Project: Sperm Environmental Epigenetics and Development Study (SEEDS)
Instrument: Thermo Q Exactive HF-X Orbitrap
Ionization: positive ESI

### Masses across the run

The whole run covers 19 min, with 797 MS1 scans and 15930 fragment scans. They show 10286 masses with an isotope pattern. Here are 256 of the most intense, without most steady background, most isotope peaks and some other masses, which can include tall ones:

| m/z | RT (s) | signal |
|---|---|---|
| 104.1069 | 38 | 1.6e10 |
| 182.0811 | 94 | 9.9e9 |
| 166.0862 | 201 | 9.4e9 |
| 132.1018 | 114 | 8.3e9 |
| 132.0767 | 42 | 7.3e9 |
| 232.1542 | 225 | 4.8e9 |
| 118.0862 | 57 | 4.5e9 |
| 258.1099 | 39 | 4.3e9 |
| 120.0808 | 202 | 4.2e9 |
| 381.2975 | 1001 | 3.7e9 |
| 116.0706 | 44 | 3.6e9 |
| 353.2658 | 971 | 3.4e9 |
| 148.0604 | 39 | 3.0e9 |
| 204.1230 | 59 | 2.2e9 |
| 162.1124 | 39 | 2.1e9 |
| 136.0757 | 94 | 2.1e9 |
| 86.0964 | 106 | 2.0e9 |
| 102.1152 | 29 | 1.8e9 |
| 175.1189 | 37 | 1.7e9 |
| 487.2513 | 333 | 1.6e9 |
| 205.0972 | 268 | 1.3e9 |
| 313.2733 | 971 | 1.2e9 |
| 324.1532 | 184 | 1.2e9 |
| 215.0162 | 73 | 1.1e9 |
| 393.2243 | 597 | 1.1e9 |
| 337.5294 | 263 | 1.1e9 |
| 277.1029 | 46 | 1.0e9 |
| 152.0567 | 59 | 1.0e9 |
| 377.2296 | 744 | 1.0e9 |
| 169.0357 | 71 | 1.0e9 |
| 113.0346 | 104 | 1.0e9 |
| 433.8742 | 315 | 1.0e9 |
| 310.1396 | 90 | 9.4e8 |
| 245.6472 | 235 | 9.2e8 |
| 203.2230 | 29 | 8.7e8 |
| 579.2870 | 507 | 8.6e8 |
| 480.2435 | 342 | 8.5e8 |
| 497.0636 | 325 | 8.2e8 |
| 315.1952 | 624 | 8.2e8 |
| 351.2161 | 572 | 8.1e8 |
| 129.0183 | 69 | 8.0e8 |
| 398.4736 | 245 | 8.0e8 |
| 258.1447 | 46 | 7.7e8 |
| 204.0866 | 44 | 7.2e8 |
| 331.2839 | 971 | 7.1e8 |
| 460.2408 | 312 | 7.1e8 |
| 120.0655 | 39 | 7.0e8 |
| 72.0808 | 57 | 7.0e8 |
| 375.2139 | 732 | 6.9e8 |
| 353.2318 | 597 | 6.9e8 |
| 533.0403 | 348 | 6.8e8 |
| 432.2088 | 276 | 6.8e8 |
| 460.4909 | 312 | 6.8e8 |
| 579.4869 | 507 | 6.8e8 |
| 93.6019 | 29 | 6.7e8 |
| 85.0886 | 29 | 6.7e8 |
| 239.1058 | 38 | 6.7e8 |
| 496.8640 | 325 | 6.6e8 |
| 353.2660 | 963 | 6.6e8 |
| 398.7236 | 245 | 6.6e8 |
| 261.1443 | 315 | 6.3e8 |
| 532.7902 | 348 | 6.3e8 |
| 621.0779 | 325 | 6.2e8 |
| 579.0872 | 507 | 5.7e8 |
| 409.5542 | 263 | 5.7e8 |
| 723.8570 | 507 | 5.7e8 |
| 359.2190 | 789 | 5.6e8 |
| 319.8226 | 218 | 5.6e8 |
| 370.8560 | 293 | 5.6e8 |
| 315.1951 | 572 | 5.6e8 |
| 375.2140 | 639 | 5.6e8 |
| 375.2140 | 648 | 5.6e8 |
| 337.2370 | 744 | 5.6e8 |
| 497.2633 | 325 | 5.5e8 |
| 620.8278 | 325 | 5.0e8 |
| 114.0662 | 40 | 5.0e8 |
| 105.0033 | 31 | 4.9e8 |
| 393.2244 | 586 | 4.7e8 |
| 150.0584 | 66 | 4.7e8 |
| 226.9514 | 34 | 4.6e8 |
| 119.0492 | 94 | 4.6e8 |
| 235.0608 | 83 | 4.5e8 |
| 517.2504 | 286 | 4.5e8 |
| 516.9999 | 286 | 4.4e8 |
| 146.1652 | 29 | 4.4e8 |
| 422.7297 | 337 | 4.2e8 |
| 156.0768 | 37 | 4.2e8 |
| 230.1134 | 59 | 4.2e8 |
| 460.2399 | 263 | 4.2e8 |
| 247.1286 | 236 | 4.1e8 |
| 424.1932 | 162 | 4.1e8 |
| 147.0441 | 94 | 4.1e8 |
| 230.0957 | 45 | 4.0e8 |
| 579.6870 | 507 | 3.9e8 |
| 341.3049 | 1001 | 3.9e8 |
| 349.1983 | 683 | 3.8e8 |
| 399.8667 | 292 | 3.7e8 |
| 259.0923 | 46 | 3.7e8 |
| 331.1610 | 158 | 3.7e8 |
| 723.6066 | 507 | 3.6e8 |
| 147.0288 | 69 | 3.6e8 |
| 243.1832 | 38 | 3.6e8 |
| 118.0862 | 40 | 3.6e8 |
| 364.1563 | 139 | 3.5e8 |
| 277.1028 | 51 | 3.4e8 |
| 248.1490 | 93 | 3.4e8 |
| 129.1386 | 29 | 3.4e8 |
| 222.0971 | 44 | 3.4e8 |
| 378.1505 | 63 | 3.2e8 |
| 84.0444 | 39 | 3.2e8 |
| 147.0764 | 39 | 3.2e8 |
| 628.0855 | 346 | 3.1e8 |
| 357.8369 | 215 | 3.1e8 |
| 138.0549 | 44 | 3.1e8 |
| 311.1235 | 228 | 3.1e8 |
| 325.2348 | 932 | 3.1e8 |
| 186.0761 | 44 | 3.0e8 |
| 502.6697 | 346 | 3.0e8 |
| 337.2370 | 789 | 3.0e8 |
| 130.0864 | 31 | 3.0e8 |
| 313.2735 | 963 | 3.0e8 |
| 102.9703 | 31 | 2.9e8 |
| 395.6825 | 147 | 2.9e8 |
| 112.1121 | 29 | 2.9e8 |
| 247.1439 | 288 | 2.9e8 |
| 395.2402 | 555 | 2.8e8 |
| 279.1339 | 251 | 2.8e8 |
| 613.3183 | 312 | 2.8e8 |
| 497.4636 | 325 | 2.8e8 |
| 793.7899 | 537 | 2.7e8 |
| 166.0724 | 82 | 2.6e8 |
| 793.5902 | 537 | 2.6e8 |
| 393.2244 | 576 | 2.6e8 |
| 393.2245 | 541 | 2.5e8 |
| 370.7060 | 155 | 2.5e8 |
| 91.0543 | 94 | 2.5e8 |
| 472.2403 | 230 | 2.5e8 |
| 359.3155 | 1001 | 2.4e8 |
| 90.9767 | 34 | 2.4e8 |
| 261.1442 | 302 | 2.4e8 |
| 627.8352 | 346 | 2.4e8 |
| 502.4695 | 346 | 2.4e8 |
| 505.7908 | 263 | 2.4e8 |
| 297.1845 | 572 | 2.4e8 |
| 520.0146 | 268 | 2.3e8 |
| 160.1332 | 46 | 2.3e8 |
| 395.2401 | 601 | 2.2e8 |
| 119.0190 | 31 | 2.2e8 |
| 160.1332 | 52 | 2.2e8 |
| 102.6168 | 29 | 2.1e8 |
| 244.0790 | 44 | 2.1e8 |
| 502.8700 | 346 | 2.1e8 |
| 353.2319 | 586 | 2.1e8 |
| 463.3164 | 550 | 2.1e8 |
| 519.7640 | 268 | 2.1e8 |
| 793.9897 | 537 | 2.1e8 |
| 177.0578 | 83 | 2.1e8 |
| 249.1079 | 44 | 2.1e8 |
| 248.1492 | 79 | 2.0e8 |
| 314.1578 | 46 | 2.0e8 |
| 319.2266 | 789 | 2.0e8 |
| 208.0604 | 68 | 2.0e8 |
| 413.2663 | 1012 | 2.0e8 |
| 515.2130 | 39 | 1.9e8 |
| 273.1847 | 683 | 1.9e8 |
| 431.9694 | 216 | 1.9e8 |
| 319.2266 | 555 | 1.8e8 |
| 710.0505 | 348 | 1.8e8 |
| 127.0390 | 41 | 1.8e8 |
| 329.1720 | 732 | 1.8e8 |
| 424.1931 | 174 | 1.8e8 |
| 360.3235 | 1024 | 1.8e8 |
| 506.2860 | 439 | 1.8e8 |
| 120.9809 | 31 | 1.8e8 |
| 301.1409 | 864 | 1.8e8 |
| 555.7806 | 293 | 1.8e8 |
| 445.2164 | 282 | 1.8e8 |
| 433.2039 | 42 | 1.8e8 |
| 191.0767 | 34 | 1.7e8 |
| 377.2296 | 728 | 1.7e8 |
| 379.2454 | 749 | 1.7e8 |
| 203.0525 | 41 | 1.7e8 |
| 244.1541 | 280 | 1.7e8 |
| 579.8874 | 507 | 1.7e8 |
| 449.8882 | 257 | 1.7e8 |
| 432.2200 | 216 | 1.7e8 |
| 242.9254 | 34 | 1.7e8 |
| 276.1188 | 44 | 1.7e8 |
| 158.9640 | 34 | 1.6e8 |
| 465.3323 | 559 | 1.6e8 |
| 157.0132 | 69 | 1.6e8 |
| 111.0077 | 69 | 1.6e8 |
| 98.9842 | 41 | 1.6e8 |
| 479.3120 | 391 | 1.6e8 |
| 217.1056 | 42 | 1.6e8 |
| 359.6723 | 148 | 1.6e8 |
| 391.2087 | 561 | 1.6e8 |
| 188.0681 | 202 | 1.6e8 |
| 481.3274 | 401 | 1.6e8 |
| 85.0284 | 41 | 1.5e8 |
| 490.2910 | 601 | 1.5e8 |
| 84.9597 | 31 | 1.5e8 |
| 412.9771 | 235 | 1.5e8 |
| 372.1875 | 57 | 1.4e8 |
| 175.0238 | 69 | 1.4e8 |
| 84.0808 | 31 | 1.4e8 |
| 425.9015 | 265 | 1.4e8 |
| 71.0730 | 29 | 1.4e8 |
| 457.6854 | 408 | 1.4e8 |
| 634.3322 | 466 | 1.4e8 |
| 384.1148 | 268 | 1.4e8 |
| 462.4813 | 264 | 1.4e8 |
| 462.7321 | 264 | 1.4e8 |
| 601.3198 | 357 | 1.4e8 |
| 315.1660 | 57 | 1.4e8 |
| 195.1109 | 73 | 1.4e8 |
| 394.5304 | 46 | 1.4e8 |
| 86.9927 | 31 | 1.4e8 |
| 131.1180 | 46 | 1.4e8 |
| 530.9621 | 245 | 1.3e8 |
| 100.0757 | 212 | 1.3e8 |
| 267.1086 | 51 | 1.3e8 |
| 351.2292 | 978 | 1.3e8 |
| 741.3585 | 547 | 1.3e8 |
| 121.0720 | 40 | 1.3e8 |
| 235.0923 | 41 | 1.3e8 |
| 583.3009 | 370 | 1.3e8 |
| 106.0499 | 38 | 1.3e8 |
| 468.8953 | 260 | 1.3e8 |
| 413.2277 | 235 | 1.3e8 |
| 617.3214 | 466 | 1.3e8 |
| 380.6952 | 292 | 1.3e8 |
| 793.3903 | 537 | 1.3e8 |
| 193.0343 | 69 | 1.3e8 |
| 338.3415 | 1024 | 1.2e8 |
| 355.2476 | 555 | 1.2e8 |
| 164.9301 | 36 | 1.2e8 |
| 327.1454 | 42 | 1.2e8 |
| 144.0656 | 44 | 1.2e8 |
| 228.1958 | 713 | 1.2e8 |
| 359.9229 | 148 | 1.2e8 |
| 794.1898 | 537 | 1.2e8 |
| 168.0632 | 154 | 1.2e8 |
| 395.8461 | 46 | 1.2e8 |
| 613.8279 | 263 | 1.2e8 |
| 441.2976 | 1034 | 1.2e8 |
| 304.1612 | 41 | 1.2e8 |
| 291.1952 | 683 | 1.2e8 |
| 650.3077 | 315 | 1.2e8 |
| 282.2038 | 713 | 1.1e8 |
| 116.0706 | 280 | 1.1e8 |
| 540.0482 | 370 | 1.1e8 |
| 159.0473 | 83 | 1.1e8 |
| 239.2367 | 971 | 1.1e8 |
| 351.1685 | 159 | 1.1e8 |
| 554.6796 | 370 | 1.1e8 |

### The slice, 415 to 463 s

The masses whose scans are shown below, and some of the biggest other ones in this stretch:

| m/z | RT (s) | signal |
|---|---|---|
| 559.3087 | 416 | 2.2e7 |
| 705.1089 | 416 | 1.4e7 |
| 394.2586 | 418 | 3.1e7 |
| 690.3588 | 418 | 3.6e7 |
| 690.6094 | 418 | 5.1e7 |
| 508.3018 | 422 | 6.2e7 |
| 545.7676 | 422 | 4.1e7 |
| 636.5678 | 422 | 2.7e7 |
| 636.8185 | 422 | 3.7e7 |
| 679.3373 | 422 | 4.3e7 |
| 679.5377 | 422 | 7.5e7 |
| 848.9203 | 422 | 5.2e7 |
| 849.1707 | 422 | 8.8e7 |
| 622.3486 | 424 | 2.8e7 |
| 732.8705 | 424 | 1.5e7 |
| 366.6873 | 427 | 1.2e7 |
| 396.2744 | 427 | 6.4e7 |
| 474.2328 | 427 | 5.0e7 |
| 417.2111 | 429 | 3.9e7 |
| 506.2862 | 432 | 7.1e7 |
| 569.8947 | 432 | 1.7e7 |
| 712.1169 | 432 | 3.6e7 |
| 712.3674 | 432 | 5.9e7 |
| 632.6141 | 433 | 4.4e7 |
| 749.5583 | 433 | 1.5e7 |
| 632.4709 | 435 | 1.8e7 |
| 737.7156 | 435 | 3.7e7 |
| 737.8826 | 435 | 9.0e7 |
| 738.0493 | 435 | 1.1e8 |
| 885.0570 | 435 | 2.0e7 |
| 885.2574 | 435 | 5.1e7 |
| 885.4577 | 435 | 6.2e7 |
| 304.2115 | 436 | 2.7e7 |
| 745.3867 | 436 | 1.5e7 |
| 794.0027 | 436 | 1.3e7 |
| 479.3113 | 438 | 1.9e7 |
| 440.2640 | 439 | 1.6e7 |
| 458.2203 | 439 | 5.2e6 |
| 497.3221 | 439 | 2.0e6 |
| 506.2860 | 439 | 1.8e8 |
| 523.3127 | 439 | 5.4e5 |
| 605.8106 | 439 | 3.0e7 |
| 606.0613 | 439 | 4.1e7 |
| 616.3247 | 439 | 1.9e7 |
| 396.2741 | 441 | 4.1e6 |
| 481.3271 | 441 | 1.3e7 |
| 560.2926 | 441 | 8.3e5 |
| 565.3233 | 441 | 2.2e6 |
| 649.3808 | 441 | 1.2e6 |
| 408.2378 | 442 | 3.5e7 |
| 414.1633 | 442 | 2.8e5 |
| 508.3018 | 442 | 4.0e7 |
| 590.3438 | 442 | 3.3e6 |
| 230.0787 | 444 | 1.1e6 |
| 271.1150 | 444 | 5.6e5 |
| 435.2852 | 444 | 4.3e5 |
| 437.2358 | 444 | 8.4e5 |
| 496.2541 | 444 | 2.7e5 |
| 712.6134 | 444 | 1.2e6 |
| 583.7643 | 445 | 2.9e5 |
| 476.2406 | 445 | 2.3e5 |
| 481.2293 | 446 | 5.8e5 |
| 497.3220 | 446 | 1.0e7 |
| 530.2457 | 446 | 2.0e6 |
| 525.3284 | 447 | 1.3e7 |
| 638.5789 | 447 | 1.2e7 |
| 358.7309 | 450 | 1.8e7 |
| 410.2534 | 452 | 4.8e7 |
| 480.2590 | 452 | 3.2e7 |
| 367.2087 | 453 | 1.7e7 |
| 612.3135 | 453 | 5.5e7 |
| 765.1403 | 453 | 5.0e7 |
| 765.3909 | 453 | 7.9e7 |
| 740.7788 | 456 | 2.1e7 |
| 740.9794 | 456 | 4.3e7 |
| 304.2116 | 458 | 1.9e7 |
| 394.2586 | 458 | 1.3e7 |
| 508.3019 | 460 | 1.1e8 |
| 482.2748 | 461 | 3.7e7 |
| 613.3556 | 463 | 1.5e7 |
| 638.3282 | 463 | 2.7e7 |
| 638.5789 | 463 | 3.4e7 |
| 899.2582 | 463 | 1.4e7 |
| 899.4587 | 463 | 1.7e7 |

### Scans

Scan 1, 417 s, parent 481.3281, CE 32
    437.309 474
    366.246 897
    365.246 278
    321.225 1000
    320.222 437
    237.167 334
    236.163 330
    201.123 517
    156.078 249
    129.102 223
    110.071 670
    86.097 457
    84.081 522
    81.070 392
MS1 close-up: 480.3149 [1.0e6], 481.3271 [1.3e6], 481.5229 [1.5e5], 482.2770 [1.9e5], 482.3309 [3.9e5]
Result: Ion formula probably C26H45N2O6+. This scan alone may not settle the call.

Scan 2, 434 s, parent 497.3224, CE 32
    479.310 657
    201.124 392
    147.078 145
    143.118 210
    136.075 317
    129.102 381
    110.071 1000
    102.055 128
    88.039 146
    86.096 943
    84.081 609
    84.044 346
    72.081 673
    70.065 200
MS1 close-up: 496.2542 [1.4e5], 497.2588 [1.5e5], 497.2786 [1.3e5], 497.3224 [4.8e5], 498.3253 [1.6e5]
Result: Ion formula probably C26H45N2O7+. This ion alone may not settle the call. (p = 0.63) The spectrum may be mixed.
Peaks: 479.310 C26H43N2O6+ loss of H2O; 201.124 C9H17N2O3+; 143.118 C7H15N2O+; 136.075 C8H10NO+; 129.102 C6H13N2O+; 102.055 C4H8NO2+; 88.039 C3H6NO2+; 86.096 C5H12N+; 84.081 C5H10N+; 84.044 C4H6NO+; 72.081 C4H10N+; 70.065 C4H8N+

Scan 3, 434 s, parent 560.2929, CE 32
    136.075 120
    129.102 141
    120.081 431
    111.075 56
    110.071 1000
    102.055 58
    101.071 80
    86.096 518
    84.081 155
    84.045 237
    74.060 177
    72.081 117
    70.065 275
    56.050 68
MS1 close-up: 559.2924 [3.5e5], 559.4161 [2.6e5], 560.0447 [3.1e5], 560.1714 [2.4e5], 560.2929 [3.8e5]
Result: Small ions: 136.075 C8H10NO+, 129.102 C6H13N2O+, 120.081 C8H10N+, 110.071 C5H8N3+, 102.055 C4H8NO2+, 101.071 C4H9N2O+, 86.096 C5H12N+, 84.081 C5H10N+, 84.045 C4H6NO+, 74.060 C3H8NO+, 72.081 C4H10N+, 70.065 C4H8N+, 56.050 C3H6N+. Possible markers: 120.081 (phenylalanine immonium), 110.071 (histidine immonium), 86.096 (leucine or isoleucine immonium). No confident formula. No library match. The spectrum may be mixed.

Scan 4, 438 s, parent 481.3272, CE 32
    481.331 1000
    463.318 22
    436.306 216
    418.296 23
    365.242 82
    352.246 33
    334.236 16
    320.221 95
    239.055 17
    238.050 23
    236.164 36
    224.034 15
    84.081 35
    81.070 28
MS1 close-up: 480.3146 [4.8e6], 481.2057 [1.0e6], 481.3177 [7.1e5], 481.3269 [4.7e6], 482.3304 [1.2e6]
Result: Neutral losses: H2O to 463.318, CH3NO to 436.306. Small ions: 84.081 C5H10N+, 81.070 C6H9+. Possible markers: 84.081 (lysine or pipecolate immonium). No confident formula. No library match.

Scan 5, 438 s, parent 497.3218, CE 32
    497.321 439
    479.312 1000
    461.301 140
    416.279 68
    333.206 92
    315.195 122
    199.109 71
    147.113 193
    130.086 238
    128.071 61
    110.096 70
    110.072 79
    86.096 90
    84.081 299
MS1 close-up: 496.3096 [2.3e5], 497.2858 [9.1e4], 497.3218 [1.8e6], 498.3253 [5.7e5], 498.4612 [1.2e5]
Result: Ion formula probably C26H45N2O7+. This scan alone may not settle the call. (p = 0.81).
Peaks: 497.321 C26H45N2O7+ (precursor); 479.312 C26H43N2O6+ loss of H2O; 461.301 C26H41N2O5+ loss of 2 H2O; 416.279 C25H38NO4+; 333.206 C20H29O4+; 199.109 C9H15N2O3+; 147.113 C6H15N2O2+; 130.086 C6H12NO2+; 128.071 C6H10NO2+; 110.096 C7H12N+; 86.096 C5H12N+; 84.081 C5H10N+

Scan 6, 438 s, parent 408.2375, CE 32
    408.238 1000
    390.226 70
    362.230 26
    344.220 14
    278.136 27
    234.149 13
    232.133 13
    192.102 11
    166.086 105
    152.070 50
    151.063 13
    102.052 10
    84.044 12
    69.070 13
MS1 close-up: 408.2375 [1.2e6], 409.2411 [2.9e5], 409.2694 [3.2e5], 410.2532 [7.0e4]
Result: Ion C22H34NO6+, likely [M+H]+ of C22H33NO6; structure open. (p = 0.86).
Peaks: 408.238 C22H34NO6+ (precursor); 234.149 C14H20NO2+; 232.133 C14H18NO2+; 192.102 C11H14NO2+; 166.086 C9H12NO2+; 152.070 C8H10NO2+; 151.063 C8H9NO2+•; 84.044 C4H6NO+; 69.070 C5H9+

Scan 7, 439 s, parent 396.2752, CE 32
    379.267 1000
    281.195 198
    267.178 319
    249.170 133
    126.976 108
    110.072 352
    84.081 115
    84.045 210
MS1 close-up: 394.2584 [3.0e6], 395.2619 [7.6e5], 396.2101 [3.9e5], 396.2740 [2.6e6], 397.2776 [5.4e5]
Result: Composition C22H38NO5+; not identified further. This scan alone may not settle the call. Some main peaks are unassigned, so the spectrum may be mixed.

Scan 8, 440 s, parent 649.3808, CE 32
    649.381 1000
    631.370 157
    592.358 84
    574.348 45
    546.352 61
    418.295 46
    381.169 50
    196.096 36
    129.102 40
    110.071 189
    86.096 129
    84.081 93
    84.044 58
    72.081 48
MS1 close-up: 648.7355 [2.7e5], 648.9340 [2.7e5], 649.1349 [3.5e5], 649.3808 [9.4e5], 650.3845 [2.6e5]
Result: Neutral losses: H2O to 631.370. Small ions: 129.102 C6H13N2O+, 110.071 C5H8N3+, 86.096 C5H12N+, 84.081 C5H10N+, 84.044 C4H6NO+, 72.081 C4H10N+. Possible markers: 110.071 (histidine immonium), 86.096 (leucine or isoleucine immonium), 84.081 (lysine or pipecolate immonium). Formula candidates: C33H53N4O9+ 0.42. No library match. The spectrum may be mixed.

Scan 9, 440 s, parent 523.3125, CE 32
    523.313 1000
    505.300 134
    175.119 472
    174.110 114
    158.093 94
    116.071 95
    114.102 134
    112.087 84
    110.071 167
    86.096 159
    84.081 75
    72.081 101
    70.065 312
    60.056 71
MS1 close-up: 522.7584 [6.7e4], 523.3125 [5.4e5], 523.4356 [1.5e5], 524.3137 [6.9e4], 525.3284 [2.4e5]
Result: Composition C26H43N4O7+; not identified further. This ion alone may not settle the call. (p = 0.95).
Peaks: 523.313 C26H43N4O7+ (precursor); 175.119 C6H15N4O2+; 158.093 C6H12N3O2+; 116.071 C5H10NO2+; 114.102 C5H12N3+; 112.087 C5H10N3+; 110.071 C5H8N3+; 86.096 C5H12N+; 84.081 C5H10N+; 72.081 C4H10N+; 70.065 C4H8N+

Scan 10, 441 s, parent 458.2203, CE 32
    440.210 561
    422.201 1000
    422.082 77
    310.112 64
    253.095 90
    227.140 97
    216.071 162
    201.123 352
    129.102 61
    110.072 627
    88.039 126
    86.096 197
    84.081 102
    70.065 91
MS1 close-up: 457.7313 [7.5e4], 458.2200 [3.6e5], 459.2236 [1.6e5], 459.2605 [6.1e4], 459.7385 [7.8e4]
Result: Neutral losses: H2O to 440.210. Small ions: 129.102 C6H13N2O+, 110.072 C5H8N3+, 88.039 C3H6NO2+, 86.096 C5H12N+, 84.081 C5H10N+, 70.065 C4H8N+. Possible markers: 110.072 (histidine immonium), 86.096 (leucine or isoleucine immonium). No confident formula. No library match.

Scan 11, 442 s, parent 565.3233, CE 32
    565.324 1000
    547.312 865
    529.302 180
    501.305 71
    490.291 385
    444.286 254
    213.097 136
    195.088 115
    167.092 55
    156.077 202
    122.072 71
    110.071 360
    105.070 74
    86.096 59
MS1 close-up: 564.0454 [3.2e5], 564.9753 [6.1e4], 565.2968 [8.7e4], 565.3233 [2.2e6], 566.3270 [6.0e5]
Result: Ion formula probably C28H45N4O8+. (p = 0.63).
Peaks: 565.324 C28H45N4O8+ (precursor); 547.312 C28H43N4O7+ loss of H2O; 529.302 C28H41N4O6+ loss of 2 H2O; 490.291 C26H40N3O6+ loss of C2H5NO2; 444.286 C25H38N3O4+; 213.097 C7H17O7+; 195.088 C8H11N4O2+; 167.092 C6H15O5+; 156.077 C6H10N3O2+; 122.072 C6H8N3+; 110.071 C5H8N3+; 105.070 C8H9+; 86.096 C5H12N+

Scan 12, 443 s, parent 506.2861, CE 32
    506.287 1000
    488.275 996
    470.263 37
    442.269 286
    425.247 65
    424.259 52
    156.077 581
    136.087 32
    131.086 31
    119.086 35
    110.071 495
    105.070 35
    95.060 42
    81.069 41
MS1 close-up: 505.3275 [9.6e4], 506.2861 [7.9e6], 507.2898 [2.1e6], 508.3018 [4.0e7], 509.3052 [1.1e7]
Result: Ion C26H40N3O7+, likely [M+H]+ of C26H39N3O7; structure open. (p = 0.80).
Peaks: 506.287 C26H40N3O7+ (precursor); 488.275 C26H38N3O6+ loss of H2O; 442.269 C25H36N3O4+ loss of CH2O2 + H2O; 424.259 C25H34N3O3+; 156.077 C6H10N3O2+; 110.071 C5H8N3+; 95.060 C5H7N2+; 81.069 C6H9+

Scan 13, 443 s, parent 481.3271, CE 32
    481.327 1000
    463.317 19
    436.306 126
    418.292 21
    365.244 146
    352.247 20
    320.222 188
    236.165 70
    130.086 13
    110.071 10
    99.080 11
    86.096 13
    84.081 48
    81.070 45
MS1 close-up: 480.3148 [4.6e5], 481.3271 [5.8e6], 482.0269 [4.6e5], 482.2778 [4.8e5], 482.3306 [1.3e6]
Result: Ion formula probably C26H45N2O6+. (p = 0.82).
Peaks: 481.327 C26H45N2O6+ (precursor); 463.317 C26H43N2O5+ loss of H2O; 436.306 C25H42NO5+ loss of CH3NO; 365.244 C20H33N2O4+; 320.222 C19H30NO3+; 236.165 C14H22NO2+; 130.086 C6H12NO2+; 99.080 C6H11O+; 86.096 C5H12N+; 84.081 C5H10N+; 81.070 C6H9+

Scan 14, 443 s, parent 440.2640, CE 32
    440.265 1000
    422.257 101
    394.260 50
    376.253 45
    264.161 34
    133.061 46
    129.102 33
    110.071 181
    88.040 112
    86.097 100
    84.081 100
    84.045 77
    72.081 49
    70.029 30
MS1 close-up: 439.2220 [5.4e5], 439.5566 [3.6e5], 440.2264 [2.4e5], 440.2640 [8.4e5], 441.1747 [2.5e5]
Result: Composition C23H38NO7+; not identified further. This scan alone may not settle the call. (p = 0.91) The spectrum may be mixed.
Peaks: 440.265 C23H38NO7+ (precursor); 394.260 C22H36NO5+ loss of CH2O2; 264.161 C15H22NO3+; 88.040 C3H6NO2+; 86.097 C5H12N+; 84.081 C5H10N+; 84.045 C4H6NO+; 72.081 C4H10N+; 70.029 C3H4NO+

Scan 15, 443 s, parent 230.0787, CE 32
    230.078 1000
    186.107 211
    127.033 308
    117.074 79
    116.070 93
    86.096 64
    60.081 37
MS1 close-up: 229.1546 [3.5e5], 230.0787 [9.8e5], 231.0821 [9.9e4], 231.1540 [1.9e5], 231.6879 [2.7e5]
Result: Small ions: 116.070 C5H10NO2+, 86.096 C5H12N+, 60.081 C3H10N+. Possible markers: 86.096 (leucine or isoleucine immonium). No confident formula. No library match.

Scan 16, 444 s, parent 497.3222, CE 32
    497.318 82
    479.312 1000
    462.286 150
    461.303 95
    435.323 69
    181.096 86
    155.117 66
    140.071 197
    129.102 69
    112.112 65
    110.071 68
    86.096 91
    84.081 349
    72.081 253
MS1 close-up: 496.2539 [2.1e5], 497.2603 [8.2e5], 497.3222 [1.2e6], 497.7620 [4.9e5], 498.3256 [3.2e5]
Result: Ion formula probably C26H45N2O7+. (p = 0.83) The spectrum may be mixed.
Peaks: 497.318 C26H45N2O7+ (precursor); 479.312 C26H43N2O6+ loss of H2O; 462.286 C26H40NO6+ loss of H2O + NH3; 435.323 C25H43N2O4+ loss of CH2O3; 181.096 C9H13N2O2+; 140.071 C7H10NO2+; 129.102 C6H13N2O+; 112.112 C7H14N+; 86.096 C5H12N+; 84.081 C5H10N+; 72.081 C4H10N+

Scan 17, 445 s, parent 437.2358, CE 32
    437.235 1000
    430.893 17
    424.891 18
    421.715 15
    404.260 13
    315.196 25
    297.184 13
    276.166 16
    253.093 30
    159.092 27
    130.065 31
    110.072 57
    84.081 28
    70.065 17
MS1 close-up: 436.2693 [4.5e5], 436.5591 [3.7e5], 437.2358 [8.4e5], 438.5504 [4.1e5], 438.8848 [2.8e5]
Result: Small ions: 159.092 C10H11N2+, 130.065 C9H8N+, 110.072 C5H8N3+, 84.081 C5H10N+, 70.065 C4H8N+. Possible markers: 159.092 (tryptophan immonium), 130.065 (indole methylene), 110.072 (histidine immonium). No confident formula. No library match. The spectrum may be mixed.

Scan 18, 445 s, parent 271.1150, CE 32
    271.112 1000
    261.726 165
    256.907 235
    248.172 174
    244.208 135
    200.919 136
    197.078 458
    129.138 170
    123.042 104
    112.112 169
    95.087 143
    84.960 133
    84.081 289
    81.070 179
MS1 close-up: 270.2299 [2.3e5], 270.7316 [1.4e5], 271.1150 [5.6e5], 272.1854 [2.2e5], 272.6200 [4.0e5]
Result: Small ions: 112.112 C7H14N+, 81.070 C6H9+. No confident formula. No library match.

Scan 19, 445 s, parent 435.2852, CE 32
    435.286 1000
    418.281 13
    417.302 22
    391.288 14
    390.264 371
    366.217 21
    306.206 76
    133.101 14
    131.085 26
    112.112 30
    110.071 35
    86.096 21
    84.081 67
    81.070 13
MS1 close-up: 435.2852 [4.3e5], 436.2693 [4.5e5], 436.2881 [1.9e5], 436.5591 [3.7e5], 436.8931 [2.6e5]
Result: Ion formula probably C24H39N2O5+. (p = 0.51).
Peaks: 435.286 C24H39N2O5+ (precursor); 390.264 C23H36NO4+ loss of CH3NO; 306.206 C18H28NO3+; 131.085 C10H11+; 112.112 C7H14N+; 86.096 C5H12N+; 84.081 C5H10N+

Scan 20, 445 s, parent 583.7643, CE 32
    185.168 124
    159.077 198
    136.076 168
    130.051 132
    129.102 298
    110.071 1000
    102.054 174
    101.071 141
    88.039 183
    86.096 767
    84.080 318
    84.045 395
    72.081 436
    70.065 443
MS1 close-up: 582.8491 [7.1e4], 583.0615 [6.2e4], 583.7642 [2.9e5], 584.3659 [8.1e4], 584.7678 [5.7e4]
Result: Small ions: 136.076 C8H10NO+, 129.102 C6H13N2O+, 110.071 C5H8N3+, 101.071 C4H9N2O+, 88.039 C3H6NO2+, 86.096 C5H12N+, 84.080 C5H10N+, 84.045 C4H6NO+, 72.081 C4H10N+, 70.065 C4H8N+. Possible markers: 136.076 (tyrosine immonium), 110.071 (histidine immonium), 86.096 (leucine or isoleucine immonium). No confident formula. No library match.

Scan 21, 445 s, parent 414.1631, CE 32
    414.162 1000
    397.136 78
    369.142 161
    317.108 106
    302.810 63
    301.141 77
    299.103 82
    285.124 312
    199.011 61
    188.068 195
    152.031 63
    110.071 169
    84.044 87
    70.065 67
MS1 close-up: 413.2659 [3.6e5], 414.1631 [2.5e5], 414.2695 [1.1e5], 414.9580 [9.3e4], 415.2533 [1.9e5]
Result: Ion formula probably C19H25N3NaO6+. This scan alone may not settle the call. (p = 0.73) The spectrum may be mixed.
Peaks: 414.162 C19H25N3NaO6+ (precursor); 397.136 C19H22N2NaO6+ loss of NH3; 369.142 C18H22N2NaO5+ loss of CH3NO; 299.103 C16H15N2O4+; 285.124 C16H17N2O3+; 188.068 C9H11NNaO2+; 110.071 C5H8N3+; 84.044 C4H6NO+; 70.065 C4H8N+

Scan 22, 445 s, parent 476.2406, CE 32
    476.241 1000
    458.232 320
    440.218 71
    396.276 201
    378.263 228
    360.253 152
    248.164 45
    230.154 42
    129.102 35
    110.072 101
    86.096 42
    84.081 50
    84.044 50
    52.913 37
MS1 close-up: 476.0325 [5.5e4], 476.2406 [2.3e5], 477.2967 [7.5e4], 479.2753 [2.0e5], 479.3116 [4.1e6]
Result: Ion formula probably C24H39KNO6+. This ion alone may not settle the call. (p = 0.68).
Peaks: 476.241 C24H39KNO6+ (precursor); 458.232 C24H37KNO5+ loss of H2O; 378.263 C22H36NO4+ loss of C2H3KO2; 360.253 C22H34NO3+; 248.164 C15H22NO2+; 230.154 C15H20NO+; 86.096 C5H12N+; 84.081 C5H10N+; 84.044 C4H6NO+

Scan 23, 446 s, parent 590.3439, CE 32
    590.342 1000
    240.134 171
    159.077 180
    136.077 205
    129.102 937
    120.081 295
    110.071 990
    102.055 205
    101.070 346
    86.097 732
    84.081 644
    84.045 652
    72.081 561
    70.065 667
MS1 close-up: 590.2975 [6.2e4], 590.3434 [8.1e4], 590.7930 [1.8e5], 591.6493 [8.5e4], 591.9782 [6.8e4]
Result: Ion formula probably C25H46N7O9+. What was isolated is the M+2 isotope of that ion. (p = 0.65) The spectrum may be mixed.

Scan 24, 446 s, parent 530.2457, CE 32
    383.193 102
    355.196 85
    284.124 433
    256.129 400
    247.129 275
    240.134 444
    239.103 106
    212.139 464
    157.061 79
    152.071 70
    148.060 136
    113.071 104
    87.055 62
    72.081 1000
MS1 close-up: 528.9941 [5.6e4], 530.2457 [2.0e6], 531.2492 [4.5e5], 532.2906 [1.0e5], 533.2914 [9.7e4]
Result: Ion C22H36N5O10+, likely [M+H]+ of C22H35N5O10; structure open. This spectrum alone may not be enough to confirm it. (p = 0.70).
Peaks: 355.196 C15H31O9+; 284.124 C12H18N3O5+; 256.129 C11H18N3O4+; 247.129 C10H19N2O5+; 240.134 C11H18N3O3+; 239.103 C11H15N2O4+; 212.139 C10H18N3O2+; 157.061 C6H9N2O3+; 152.071 C8H10NO2+; 148.060 C5H10NO4+; 113.071 C5H9N2O+; 87.055 C3H7N2O+; 72.081 C4H10N+

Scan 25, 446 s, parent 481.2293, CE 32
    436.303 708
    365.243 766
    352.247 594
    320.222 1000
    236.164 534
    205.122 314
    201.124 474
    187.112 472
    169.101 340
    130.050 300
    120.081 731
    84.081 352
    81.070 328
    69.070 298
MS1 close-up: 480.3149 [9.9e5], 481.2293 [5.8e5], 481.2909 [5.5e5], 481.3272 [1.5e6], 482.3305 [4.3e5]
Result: Ion C22H33N4O8+, likely [M+H]+ of C22H32N4O8; structure open. (p = 0.99).
Peaks: 365.243 C20H33N2O4+; 320.222 C19H30NO3+; 236.164 C14H22NO2+; 205.122 C13H17O2+; 201.124 C9H17N2O3+; 187.112 C13H15O+; 169.101 C13H13+; 130.050 C5H8NO3+; 120.081 C8H10N+; 84.081 C5H10N+; 81.070 C6H9+; 69.070 C5H9+

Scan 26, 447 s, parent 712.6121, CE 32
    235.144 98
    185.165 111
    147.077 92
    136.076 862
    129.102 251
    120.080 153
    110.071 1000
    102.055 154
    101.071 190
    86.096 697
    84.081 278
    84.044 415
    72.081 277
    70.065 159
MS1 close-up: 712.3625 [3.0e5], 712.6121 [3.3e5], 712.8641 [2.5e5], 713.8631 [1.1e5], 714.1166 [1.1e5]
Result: Small ions: 147.077 C5H11N2O3+, 136.076 C8H10NO+, 129.102 C6H13N2O+, 120.080 C8H10N+, 110.071 C5H8N3+, 102.055 C4H8NO2+, 101.071 C4H9N2O+, 86.096 C5H12N+, 84.081 C5H10N+, 84.044 C4H6NO+, 72.081 C4H10N+, 70.065 C4H8N+. Possible markers: 136.076 (tyrosine immonium), 120.080 (phenylalanine immonium), 110.071 (histidine immonium). No confident formula. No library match. The spectrum may be mixed.

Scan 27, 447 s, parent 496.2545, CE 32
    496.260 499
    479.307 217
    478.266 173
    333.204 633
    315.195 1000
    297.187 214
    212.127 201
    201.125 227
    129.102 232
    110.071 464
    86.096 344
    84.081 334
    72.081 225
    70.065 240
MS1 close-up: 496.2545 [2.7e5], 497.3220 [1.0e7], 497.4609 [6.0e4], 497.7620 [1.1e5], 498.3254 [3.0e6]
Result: Small ions: 129.102 C6H13N2O+, 110.071 C5H8N3+, 86.096 C5H12N+, 84.081 C5H10N+, 72.081 C4H10N+, 70.065 C4H8N+. Possible markers: 110.071 (histidine immonium), 86.096 (leucine or isoleucine immonium), 84.081 (lysine or pipecolate immonium). No confident formula. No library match.

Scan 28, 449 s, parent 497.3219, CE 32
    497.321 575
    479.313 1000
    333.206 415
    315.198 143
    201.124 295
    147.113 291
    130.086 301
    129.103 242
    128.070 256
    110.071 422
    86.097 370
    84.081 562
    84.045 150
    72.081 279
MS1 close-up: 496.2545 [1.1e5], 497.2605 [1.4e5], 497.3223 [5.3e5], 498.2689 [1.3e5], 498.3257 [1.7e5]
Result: Ion formula probably C26H45N2O7+. This scan alone may not settle the call. (p = 0.81).
Peaks: 497.321 C26H45N2O7+ (precursor); 479.313 C26H43N2O6+ loss of H2O; 333.206 C20H29O4+; 201.124 C9H17N2O3+; 147.113 C6H15N2O2+; 130.086 C6H12NO2+; 129.103 C6H13N2O+; 128.070 C6H10NO2+; 86.097 C5H12N+; 84.081 C5H10N+; 84.045 C4H6NO+; 72.081 C4H10N+

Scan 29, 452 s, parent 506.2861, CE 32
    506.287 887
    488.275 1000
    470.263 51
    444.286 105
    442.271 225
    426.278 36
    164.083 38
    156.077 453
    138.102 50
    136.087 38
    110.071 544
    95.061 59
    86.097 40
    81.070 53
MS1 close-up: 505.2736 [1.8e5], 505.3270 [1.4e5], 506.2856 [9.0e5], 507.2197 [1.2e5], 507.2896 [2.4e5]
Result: Ion C26H40N3O7+, likely [M+H]+ of C26H39N3O7; structure open. (p = 0.79).
Peaks: 506.287 C26H40N3O7+ (precursor); 488.275 C26H38N3O6+ loss of H2O; 470.263 C26H36N3O5+ loss of 2 H2O; 444.286 C25H38N3O4+ loss of CH2O3; 442.271 C25H36N3O4+ loss of CH2O2 + H2O; 156.077 C6H10N3O2+; 138.102 C7H12N3+; 110.071 C5H8N3+; 95.061 C5H7N2+; 86.097 C5H12N+; 81.070 C6H9+

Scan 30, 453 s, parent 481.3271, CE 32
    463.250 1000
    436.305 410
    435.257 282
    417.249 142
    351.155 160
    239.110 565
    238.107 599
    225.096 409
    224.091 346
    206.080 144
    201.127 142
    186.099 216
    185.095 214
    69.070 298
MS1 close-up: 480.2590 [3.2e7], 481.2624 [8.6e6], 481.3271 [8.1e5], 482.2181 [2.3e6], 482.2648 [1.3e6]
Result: Composition C26H45N2O6+; not identified further. This scan alone may not settle the call. The spectrum may be mixed.

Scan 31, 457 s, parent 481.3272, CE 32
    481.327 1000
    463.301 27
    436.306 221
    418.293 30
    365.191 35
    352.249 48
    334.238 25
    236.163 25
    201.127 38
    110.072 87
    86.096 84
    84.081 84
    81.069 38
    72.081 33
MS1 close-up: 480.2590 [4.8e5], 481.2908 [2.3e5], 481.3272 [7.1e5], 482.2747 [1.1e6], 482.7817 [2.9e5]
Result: Composition C26H45N2O6+; not identified further. This scan alone may not settle the call. (p = 0.95) The spectrum may be mixed.
Peaks: 481.327 C26H45N2O6+ (precursor); 436.306 C25H42NO5+ loss of CH3NO; 352.249 C20H34NO4+; 334.238 C20H32NO3+; 201.127 C14H17O+; 86.096 C5H12N+; 84.081 C5H10N+; 81.069 C6H9+; 72.081 C4H10N+

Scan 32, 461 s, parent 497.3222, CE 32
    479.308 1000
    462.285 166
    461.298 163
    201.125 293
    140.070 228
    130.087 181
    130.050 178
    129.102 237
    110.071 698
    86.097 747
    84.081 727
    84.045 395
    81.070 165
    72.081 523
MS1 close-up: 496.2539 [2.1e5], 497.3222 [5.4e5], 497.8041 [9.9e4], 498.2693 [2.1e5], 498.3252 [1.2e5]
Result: Ion formula probably C26H45N2O7+. This scan alone may not settle the call. (p = 0.75) The spectrum may be mixed.
Peaks: 462.285 C26H40NO6+ loss of H2O + NH3; 140.070 C7H10NO2+; 130.087 C6H12NO2+; 130.050 C5H8NO3+; 129.102 C6H13N2O+; 86.097 C5H12N+; 84.081 C5H10N+; 84.045 C4H6NO+; 81.070 C6H9+; 72.081 C4H10N+

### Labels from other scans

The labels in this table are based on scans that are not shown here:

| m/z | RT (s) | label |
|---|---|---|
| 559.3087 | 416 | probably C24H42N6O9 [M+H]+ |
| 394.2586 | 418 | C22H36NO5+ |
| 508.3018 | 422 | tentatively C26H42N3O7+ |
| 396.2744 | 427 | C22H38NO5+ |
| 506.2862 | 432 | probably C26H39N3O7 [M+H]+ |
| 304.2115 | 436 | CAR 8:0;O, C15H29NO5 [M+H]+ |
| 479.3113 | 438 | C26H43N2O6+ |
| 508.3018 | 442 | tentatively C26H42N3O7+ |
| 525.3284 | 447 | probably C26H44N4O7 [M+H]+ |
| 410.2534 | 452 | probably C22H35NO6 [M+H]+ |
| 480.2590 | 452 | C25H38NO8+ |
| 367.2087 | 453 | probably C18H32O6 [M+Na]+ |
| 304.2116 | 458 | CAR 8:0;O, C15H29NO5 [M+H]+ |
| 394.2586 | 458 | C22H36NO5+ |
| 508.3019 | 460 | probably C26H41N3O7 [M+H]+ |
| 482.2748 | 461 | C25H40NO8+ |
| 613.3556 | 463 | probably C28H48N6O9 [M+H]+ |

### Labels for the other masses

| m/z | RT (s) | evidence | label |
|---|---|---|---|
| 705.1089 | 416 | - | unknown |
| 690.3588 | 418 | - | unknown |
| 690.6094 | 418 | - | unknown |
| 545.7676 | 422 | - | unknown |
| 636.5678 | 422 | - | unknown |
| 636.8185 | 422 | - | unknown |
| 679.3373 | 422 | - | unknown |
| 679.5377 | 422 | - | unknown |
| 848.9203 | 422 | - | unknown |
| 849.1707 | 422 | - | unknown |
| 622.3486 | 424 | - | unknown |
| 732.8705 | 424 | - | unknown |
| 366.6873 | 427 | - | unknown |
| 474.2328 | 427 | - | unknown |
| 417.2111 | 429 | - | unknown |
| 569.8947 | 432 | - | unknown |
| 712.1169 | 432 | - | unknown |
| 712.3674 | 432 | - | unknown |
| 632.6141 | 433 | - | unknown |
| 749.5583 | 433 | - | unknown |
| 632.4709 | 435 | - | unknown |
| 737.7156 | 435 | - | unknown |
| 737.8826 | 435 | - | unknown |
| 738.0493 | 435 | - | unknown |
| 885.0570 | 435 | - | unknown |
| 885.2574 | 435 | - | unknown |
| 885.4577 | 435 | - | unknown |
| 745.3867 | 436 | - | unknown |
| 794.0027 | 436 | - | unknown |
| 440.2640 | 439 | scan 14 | probably C23H38NO7+ (the spectrum may be mixed) |
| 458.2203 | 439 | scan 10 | unknown |
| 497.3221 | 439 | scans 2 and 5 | tentatively C26H45N2O7+ (the spectrum may be mixed) |
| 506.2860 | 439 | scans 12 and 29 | probably C26H39N3O7 [M+H]+ |
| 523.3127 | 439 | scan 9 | probably C26H43N4O7+ |
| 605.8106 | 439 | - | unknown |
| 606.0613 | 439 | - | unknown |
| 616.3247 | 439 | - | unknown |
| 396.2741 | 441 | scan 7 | probably C22H38NO5+ (the spectrum may be mixed) |
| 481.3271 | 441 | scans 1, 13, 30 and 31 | tentatively C26H45N2O6+ |
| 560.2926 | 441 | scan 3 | unknown |
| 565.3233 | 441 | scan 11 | tentatively C28H45N4O8+ |
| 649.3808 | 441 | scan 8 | unknown |
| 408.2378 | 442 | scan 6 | probably C22H33NO6 [M+H]+ |
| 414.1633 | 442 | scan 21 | tentatively C19H25N3NaO6+ (the spectrum may be mixed) |
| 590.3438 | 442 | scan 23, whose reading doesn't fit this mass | unknown |
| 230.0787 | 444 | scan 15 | unknown |
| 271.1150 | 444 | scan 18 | unknown |
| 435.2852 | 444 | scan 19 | tentatively C24H39N2O5+ |
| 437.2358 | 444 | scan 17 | unknown |
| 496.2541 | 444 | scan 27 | unknown |
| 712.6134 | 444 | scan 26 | unknown |
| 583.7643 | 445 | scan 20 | unknown |
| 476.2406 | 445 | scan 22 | tentatively C24H39KNO6+ |
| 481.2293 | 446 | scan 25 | probably C22H32N4O8 [M+H]+ |
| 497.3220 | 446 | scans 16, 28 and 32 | tentatively C26H45N2O7+ (the spectrum may be mixed) |
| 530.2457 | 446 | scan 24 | probably C22H35N5O10 [M+H]+ |
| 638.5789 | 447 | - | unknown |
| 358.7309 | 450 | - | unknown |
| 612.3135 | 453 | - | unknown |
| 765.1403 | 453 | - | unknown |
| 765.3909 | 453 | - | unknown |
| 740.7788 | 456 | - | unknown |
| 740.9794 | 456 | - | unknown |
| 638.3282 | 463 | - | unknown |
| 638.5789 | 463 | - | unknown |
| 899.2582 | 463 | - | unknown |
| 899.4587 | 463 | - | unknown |